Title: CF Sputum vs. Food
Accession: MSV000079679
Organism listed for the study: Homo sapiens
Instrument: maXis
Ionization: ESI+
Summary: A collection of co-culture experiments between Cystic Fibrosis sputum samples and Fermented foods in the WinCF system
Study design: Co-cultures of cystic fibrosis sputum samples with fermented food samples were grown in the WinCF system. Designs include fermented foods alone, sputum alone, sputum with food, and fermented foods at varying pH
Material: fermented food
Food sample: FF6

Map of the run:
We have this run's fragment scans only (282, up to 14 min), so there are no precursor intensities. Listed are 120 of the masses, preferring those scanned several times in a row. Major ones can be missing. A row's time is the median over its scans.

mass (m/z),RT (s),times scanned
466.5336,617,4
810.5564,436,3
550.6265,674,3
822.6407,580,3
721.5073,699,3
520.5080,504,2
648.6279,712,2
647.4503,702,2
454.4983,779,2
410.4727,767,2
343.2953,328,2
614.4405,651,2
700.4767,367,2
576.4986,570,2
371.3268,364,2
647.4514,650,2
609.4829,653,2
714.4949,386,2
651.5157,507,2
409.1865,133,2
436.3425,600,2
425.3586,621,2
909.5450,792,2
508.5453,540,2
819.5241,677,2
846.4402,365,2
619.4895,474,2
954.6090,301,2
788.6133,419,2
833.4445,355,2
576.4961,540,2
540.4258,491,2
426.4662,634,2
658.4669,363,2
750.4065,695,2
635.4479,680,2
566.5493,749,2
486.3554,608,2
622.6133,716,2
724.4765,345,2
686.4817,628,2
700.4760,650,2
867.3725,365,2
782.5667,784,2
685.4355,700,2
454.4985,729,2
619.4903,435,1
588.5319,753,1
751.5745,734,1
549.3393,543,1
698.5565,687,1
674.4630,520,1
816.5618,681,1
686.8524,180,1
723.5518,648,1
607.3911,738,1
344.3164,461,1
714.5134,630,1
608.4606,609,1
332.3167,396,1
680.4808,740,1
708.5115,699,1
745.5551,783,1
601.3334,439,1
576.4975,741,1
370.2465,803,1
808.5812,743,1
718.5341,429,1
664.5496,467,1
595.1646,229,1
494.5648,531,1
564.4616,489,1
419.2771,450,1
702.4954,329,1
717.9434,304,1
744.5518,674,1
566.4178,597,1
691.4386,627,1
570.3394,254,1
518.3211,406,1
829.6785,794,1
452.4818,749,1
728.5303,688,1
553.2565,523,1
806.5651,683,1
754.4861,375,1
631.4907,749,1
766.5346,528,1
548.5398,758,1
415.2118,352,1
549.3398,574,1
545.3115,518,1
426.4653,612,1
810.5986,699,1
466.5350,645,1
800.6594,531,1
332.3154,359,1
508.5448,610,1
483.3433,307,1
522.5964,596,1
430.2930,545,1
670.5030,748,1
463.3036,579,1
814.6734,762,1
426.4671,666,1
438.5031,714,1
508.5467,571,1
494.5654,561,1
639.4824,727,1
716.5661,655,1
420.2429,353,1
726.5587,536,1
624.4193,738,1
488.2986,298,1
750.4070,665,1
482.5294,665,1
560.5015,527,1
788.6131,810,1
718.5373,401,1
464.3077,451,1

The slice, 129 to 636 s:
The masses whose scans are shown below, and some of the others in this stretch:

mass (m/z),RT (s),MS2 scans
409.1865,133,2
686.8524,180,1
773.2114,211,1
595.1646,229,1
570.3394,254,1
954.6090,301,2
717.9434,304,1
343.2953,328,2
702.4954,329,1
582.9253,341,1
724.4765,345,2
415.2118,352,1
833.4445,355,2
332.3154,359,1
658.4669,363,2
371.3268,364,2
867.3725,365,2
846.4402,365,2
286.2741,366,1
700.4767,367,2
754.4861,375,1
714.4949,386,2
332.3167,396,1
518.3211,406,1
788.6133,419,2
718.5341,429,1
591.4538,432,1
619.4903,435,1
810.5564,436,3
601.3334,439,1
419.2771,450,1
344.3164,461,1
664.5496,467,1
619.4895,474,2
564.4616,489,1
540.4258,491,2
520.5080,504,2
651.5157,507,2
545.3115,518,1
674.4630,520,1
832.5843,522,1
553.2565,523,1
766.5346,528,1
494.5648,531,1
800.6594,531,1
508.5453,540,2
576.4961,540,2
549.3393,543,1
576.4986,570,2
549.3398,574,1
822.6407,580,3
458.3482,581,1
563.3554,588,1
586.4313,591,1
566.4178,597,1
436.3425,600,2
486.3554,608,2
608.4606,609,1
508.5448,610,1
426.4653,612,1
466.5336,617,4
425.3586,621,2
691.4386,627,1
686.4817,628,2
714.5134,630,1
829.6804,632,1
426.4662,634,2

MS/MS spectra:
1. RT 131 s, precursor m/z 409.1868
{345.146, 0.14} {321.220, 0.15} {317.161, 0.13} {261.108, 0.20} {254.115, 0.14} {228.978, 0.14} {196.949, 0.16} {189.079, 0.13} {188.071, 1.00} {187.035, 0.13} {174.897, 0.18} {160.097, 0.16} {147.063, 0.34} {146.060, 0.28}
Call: Ion formula probably C22H25N4O4+. (p = 0.57).
Assigned peaks:
  146.060: C9H8NO+
  160.097: C7H14NO3+
  188.071: C11H10NO2+
  189.079: C11H11NO2+•
  254.115: C11H16N3O4+ loss of C11H9N
  317.161: C16H21N4O3+ loss of C6H4O

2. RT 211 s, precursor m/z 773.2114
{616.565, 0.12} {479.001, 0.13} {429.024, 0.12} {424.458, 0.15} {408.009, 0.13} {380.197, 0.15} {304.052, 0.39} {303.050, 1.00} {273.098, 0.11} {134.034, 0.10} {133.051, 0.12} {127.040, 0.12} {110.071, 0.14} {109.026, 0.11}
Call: Tentatively quercetin-3-O-glc-1-3-rham-1-6-glucoside, CC1OC(OCC2OC(Oc3c(-c4ccc(O)c(O)c4)oc4cc(O)cc(O)c4c3=O)C(O)C(O)C2O)C(O)C(OC2OC(CO)C(O)C(O)C2O)C1O or a related isomer (C33H40O21, [M+H]+). (p = 0.57). Class: Flavonoids.
Assigned peaks:
  127.040: C6H7O3+
  273.098: C12H17O7+
  303.050: C15H11O7+
  380.197: C24H28O4+•

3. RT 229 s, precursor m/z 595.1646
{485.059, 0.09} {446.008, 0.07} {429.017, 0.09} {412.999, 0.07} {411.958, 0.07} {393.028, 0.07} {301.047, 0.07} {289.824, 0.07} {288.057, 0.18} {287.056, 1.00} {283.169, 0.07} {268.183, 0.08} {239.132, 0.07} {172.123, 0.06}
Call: Composition C27H31O15+; not identified further. (p = 0.99). Class: Flavonoids.
Assigned peaks:
  283.169: C19H23O2+
  287.056: C15H11O6+
  412.999: C15H9O14+ loss of C12H22O
  485.059: C19H17O15+ loss of C8H14

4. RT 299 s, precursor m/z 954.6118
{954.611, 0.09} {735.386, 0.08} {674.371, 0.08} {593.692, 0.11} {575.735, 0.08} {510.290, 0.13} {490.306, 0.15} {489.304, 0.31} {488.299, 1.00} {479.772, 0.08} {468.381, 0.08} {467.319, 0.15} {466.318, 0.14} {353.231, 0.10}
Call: Composition C52H86N2NaO12+; not identified further. The selected precursor is its M+1 isotope peak. (p = 0.97)

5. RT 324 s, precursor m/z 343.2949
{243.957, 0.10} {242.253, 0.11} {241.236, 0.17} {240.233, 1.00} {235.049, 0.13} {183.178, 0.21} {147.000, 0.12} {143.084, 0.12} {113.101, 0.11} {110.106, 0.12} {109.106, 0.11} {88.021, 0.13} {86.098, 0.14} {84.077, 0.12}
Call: Ion formula probably C19H39N2O3+.

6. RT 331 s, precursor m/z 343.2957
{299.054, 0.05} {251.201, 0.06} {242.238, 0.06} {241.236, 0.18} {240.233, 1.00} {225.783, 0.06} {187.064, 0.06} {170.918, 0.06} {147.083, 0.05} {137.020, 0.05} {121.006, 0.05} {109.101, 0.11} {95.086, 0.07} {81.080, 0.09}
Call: Composition C19H39N2O3+; not identified further. (p = 1.00). Class: Carboxylic acids and derivatives.
Assigned peaks:
  95.086: C7H11+
  109.101: C8H13+
  240.233: C15H30NO+ loss of C4H9NO2
  251.201: C16H27O2+

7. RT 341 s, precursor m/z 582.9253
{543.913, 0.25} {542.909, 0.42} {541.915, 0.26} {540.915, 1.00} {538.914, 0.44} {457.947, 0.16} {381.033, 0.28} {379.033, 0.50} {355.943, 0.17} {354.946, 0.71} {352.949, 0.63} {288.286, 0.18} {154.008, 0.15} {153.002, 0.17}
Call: Neutral losses: C2H2O to 540.915.

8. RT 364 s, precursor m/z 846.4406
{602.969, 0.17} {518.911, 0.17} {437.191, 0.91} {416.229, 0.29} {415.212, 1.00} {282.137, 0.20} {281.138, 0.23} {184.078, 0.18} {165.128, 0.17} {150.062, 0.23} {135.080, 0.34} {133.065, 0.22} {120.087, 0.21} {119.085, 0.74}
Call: Fragments with one fitting formula: 165.128 C11H17O+, 119.085 C9H11+.

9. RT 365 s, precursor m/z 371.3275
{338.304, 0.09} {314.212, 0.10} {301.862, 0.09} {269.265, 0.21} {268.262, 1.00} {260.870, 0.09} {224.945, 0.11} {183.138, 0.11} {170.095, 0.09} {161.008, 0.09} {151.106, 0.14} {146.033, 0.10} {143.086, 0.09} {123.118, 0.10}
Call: Composition C21H43N2O3+; not identified further. A better scan would help confirm this.

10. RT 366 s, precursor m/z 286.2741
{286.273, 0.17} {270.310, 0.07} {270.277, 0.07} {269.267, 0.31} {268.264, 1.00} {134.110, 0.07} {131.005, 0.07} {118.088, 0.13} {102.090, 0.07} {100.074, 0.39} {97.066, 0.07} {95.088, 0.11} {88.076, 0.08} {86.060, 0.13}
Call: Composition C17H36NO2+; not identified further. (p = 0.99).
Assigned peaks:
  86.060: C4H8NO+
  88.076: C4H10NO+ loss of C13H26O
  97.066: C6H9O+
  268.264: C17H34NO+ loss of H2O
  286.273: C17H36NO2+ (precursor)

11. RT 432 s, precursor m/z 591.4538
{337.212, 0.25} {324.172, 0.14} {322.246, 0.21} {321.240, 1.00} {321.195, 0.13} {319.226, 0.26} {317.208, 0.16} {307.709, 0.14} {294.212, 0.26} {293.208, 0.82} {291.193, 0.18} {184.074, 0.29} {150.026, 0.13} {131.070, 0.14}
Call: Fragments with one fitting formula: 131.070 C6H11O3+.

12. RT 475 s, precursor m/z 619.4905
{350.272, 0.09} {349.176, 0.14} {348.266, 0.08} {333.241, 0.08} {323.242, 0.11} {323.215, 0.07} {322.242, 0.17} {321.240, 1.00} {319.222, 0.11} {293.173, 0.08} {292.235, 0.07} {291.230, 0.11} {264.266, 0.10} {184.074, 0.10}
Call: Ion formula probably C36H68NaO6+. A better scan would help confirm this. (p = 0.77).
Assigned peaks:
  291.230: C17H32NaO2+
  293.173: C15H26NaO4+
  321.240: C18H34NaO3+
  333.241: C19H34NaO3+

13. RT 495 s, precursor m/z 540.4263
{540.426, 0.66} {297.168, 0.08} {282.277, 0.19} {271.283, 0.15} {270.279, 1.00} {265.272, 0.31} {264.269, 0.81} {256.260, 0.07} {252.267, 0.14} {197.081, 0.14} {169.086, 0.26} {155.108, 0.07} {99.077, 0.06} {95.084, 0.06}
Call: Ion formula probably C31H58NO6+. (p = 0.81).
Assigned peaks:
  155.108: C9H15O2+
  169.086: C9H13O3+
  197.081: C10H13O4+
  264.269: C18H34N+
  270.279: C17H36NO+
  540.426: C31H58NO6+ (precursor)

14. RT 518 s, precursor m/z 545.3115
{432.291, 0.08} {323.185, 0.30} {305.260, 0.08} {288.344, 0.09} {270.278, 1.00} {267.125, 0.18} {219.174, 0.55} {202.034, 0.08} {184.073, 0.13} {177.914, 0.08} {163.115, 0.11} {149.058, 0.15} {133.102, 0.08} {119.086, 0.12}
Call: Fragments with one fitting formula: 133.102 C10H13+, 119.086 C9H11+.

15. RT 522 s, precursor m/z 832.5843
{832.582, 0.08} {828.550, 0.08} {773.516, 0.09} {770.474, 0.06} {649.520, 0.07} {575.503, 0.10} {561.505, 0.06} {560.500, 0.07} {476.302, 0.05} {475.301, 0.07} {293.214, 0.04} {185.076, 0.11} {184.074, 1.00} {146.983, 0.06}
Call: [M+H]+ of PC 40:7, C48H82NO8P. (p = 0.92).
Assigned peaks:
  184.074: C5H15NO4P+
  561.505: C40H65O+
  575.503: C37H67O4+
  773.516: C45H74O8P+ loss of C3H9N
  832.582: C48H83NO8P+ (precursor)

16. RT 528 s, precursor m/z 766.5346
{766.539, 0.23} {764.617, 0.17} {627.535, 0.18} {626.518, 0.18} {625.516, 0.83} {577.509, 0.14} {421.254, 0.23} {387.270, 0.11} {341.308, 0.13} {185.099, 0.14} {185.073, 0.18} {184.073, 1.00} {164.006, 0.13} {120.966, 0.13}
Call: Ion formula probably C43H77NO8P+.

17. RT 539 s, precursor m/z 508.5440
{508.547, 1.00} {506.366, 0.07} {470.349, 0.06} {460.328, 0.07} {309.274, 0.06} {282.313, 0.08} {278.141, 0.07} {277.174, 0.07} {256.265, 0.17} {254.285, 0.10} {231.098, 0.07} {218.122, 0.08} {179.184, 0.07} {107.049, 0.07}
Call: Ion formula probably C34H70NO+. A better scan would help confirm this.

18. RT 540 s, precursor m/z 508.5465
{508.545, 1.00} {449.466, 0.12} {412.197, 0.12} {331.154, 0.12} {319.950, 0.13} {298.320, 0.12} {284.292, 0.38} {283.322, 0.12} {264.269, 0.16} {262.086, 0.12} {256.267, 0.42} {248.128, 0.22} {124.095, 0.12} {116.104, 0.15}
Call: Ion formula probably C34H70NO+. A better scan would help confirm this. Much of the strong signal is not assigned to this ion.

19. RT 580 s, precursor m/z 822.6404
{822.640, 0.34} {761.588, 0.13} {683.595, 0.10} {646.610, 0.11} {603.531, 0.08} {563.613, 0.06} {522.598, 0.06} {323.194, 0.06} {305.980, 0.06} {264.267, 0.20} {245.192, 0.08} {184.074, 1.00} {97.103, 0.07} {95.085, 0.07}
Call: Lipid: PC O-40:5 (C48H88NO7P, [M+H]+).
Assigned peaks:
  95.085: C7H11+
  184.074: C5H15NO4P+
  522.598: C36H76N+
  563.613: C39H79O+
  683.595: C45H79O4+ loss of C3H10NO3P
  761.588: C46H82O6P+ loss of C2H7NO
  822.640: C48H89NO7P+ (precursor)

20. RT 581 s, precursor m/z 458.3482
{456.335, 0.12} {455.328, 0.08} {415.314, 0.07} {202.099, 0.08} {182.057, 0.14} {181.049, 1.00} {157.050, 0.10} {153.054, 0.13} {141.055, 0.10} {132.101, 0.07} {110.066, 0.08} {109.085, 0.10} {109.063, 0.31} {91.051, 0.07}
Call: Ion formula probably C26H44N5O2+.

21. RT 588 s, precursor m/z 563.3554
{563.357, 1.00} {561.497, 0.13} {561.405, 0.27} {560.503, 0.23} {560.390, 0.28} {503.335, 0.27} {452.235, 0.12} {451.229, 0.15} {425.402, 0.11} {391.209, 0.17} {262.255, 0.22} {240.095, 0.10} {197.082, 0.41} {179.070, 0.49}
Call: Ion formula probably C30H52NaO8+.

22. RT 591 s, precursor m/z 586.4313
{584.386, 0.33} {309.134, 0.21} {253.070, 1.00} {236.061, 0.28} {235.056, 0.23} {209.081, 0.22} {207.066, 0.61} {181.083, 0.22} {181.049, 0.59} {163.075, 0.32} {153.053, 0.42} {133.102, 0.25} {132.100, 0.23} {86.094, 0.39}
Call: Fragments with one fitting formula: 133.102 C10H13+.

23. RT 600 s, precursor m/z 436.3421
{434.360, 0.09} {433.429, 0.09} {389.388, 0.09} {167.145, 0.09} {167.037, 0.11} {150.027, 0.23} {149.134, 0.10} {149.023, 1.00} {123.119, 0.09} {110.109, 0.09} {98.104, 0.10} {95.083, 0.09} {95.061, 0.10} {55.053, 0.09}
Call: Composition C26H46NO4+; not identified further. (p = 0.93). Class: Benzene and substituted derivatives.
Ranked candidates for C26H42O4 [M+NH4]+:
  9% Dinonyl phthalate, CCCCCCCCCOC(=O)c1ccccc1C(=O)OCCCCCCCCC
  5% bis(2-ethylheptyl) benzene-1,2-dicarboxylate, CCCCCC(CC)COC(=O)c1ccccc1C(=O)OCC(CC)CCCCC
  5% 2-octadecoxycarbonylbenzoic acid, CCCCCCCCCCCCCCCCCCOC(=O)c1ccccc1C(=O)O
  4% Octyl decyl phthalate, CCCCCCCCCCOC(=O)c1ccccc1C(=O)OCCCCCCCC
  77% something else
Assigned peaks:
  149.023: C8H5O3+

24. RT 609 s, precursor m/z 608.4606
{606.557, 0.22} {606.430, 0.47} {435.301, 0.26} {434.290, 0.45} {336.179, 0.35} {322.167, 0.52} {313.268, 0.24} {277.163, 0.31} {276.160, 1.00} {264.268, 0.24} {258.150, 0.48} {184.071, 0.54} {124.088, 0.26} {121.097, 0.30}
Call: Fragments with one fitting formula: 121.097 C4H13N2O2+.

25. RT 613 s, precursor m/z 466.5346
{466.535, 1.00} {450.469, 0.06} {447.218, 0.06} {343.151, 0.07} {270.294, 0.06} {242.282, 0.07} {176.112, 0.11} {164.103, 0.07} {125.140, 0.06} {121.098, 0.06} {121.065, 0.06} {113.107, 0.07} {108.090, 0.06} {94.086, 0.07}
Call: Ion formula probably C32H68N+. A better scan would help confirm this.

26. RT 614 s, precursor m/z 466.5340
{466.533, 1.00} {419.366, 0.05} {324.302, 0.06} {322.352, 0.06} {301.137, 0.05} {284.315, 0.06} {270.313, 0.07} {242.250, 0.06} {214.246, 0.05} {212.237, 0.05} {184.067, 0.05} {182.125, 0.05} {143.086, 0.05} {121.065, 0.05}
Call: Ion formula probably C32H68N+. A better scan would help confirm this.

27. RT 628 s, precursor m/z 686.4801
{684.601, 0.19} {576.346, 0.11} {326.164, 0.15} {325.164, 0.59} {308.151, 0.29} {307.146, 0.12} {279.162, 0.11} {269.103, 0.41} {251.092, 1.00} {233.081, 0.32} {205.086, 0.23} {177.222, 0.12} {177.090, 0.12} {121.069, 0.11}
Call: Unknown.

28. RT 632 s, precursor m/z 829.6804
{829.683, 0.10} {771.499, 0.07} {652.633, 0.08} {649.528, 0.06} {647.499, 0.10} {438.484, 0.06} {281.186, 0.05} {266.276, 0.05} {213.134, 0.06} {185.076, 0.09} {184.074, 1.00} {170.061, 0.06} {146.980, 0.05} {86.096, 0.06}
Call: Ion formula probably C47H94N2O7P+. (p = 0.78).
Assigned peaks:
  86.096: C5H12N+
  184.074: C5H15NO4P+
  281.186: C15H25N2O3+
  647.499: C36H72O7P+ loss of C11H22N2
  649.528: C35H74N2O6P+ loss of C12H20O
  829.683: C47H94N2O7P+ (precursor)

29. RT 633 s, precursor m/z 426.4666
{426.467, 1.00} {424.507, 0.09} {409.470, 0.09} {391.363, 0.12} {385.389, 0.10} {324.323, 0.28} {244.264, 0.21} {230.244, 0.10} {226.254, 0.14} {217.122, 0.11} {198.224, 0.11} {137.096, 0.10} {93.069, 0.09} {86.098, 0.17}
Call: Fragments with one fitting formula: 137.096 C9H13O+.

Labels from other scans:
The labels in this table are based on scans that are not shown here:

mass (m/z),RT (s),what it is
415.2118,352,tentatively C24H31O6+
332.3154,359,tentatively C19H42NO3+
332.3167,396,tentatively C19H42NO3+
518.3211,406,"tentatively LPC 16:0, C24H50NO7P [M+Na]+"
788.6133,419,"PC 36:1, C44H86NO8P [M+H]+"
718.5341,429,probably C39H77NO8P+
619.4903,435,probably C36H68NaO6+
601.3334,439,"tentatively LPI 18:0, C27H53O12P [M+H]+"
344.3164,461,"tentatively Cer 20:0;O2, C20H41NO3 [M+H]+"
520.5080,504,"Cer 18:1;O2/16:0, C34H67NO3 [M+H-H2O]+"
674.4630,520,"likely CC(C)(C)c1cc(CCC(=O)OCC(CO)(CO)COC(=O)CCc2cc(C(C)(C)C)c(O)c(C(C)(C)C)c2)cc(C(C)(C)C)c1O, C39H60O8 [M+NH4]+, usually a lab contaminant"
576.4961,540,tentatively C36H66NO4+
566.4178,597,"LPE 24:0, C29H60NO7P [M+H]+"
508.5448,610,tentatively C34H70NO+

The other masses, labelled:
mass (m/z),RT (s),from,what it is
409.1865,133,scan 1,tentatively C22H25N4O4+
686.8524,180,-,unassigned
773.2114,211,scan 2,"tentatively quercetin-3-O-glc-1-3-rham-1-6-glucoside or an isomer, C33H40O21 [M+H]+"
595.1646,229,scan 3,C27H31O15+
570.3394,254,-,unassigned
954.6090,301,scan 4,perhaps an isotope peak of C52H86N2NaO12+
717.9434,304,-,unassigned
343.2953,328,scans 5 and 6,tentatively C19H39N2O3+
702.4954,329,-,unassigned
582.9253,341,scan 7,unassigned
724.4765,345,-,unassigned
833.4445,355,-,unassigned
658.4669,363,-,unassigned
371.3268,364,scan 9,probably C21H43N2O3+
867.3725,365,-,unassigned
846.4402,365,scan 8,unassigned
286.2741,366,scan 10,C17H36NO2+
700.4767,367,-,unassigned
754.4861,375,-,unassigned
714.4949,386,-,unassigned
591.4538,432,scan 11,unassigned
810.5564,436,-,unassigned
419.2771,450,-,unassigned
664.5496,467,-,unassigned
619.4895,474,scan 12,tentatively C36H68NaO6+
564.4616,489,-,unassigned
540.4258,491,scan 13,tentatively C31H58NO6+
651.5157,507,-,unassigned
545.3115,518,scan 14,unassigned
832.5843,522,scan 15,"PC 40:7, C48H82NO8P [M+H]+"
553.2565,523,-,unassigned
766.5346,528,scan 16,tentatively C43H77NO8P+
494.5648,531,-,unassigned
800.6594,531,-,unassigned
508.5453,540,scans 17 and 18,tentatively C34H70NO+
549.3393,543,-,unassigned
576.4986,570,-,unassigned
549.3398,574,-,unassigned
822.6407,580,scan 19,"PC O-40:5, C48H88NO7P [M+H]+"
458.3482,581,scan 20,tentatively C26H44N5O2+
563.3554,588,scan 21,tentatively C30H52NaO8+
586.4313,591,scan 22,unassigned
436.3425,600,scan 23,C26H46NO4+
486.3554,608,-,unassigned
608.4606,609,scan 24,unassigned
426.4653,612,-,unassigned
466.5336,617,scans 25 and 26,tentatively C32H68N+
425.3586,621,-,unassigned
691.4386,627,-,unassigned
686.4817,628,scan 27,unassigned
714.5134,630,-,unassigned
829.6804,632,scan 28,tentatively C47H94N2O7P+
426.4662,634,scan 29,unassigned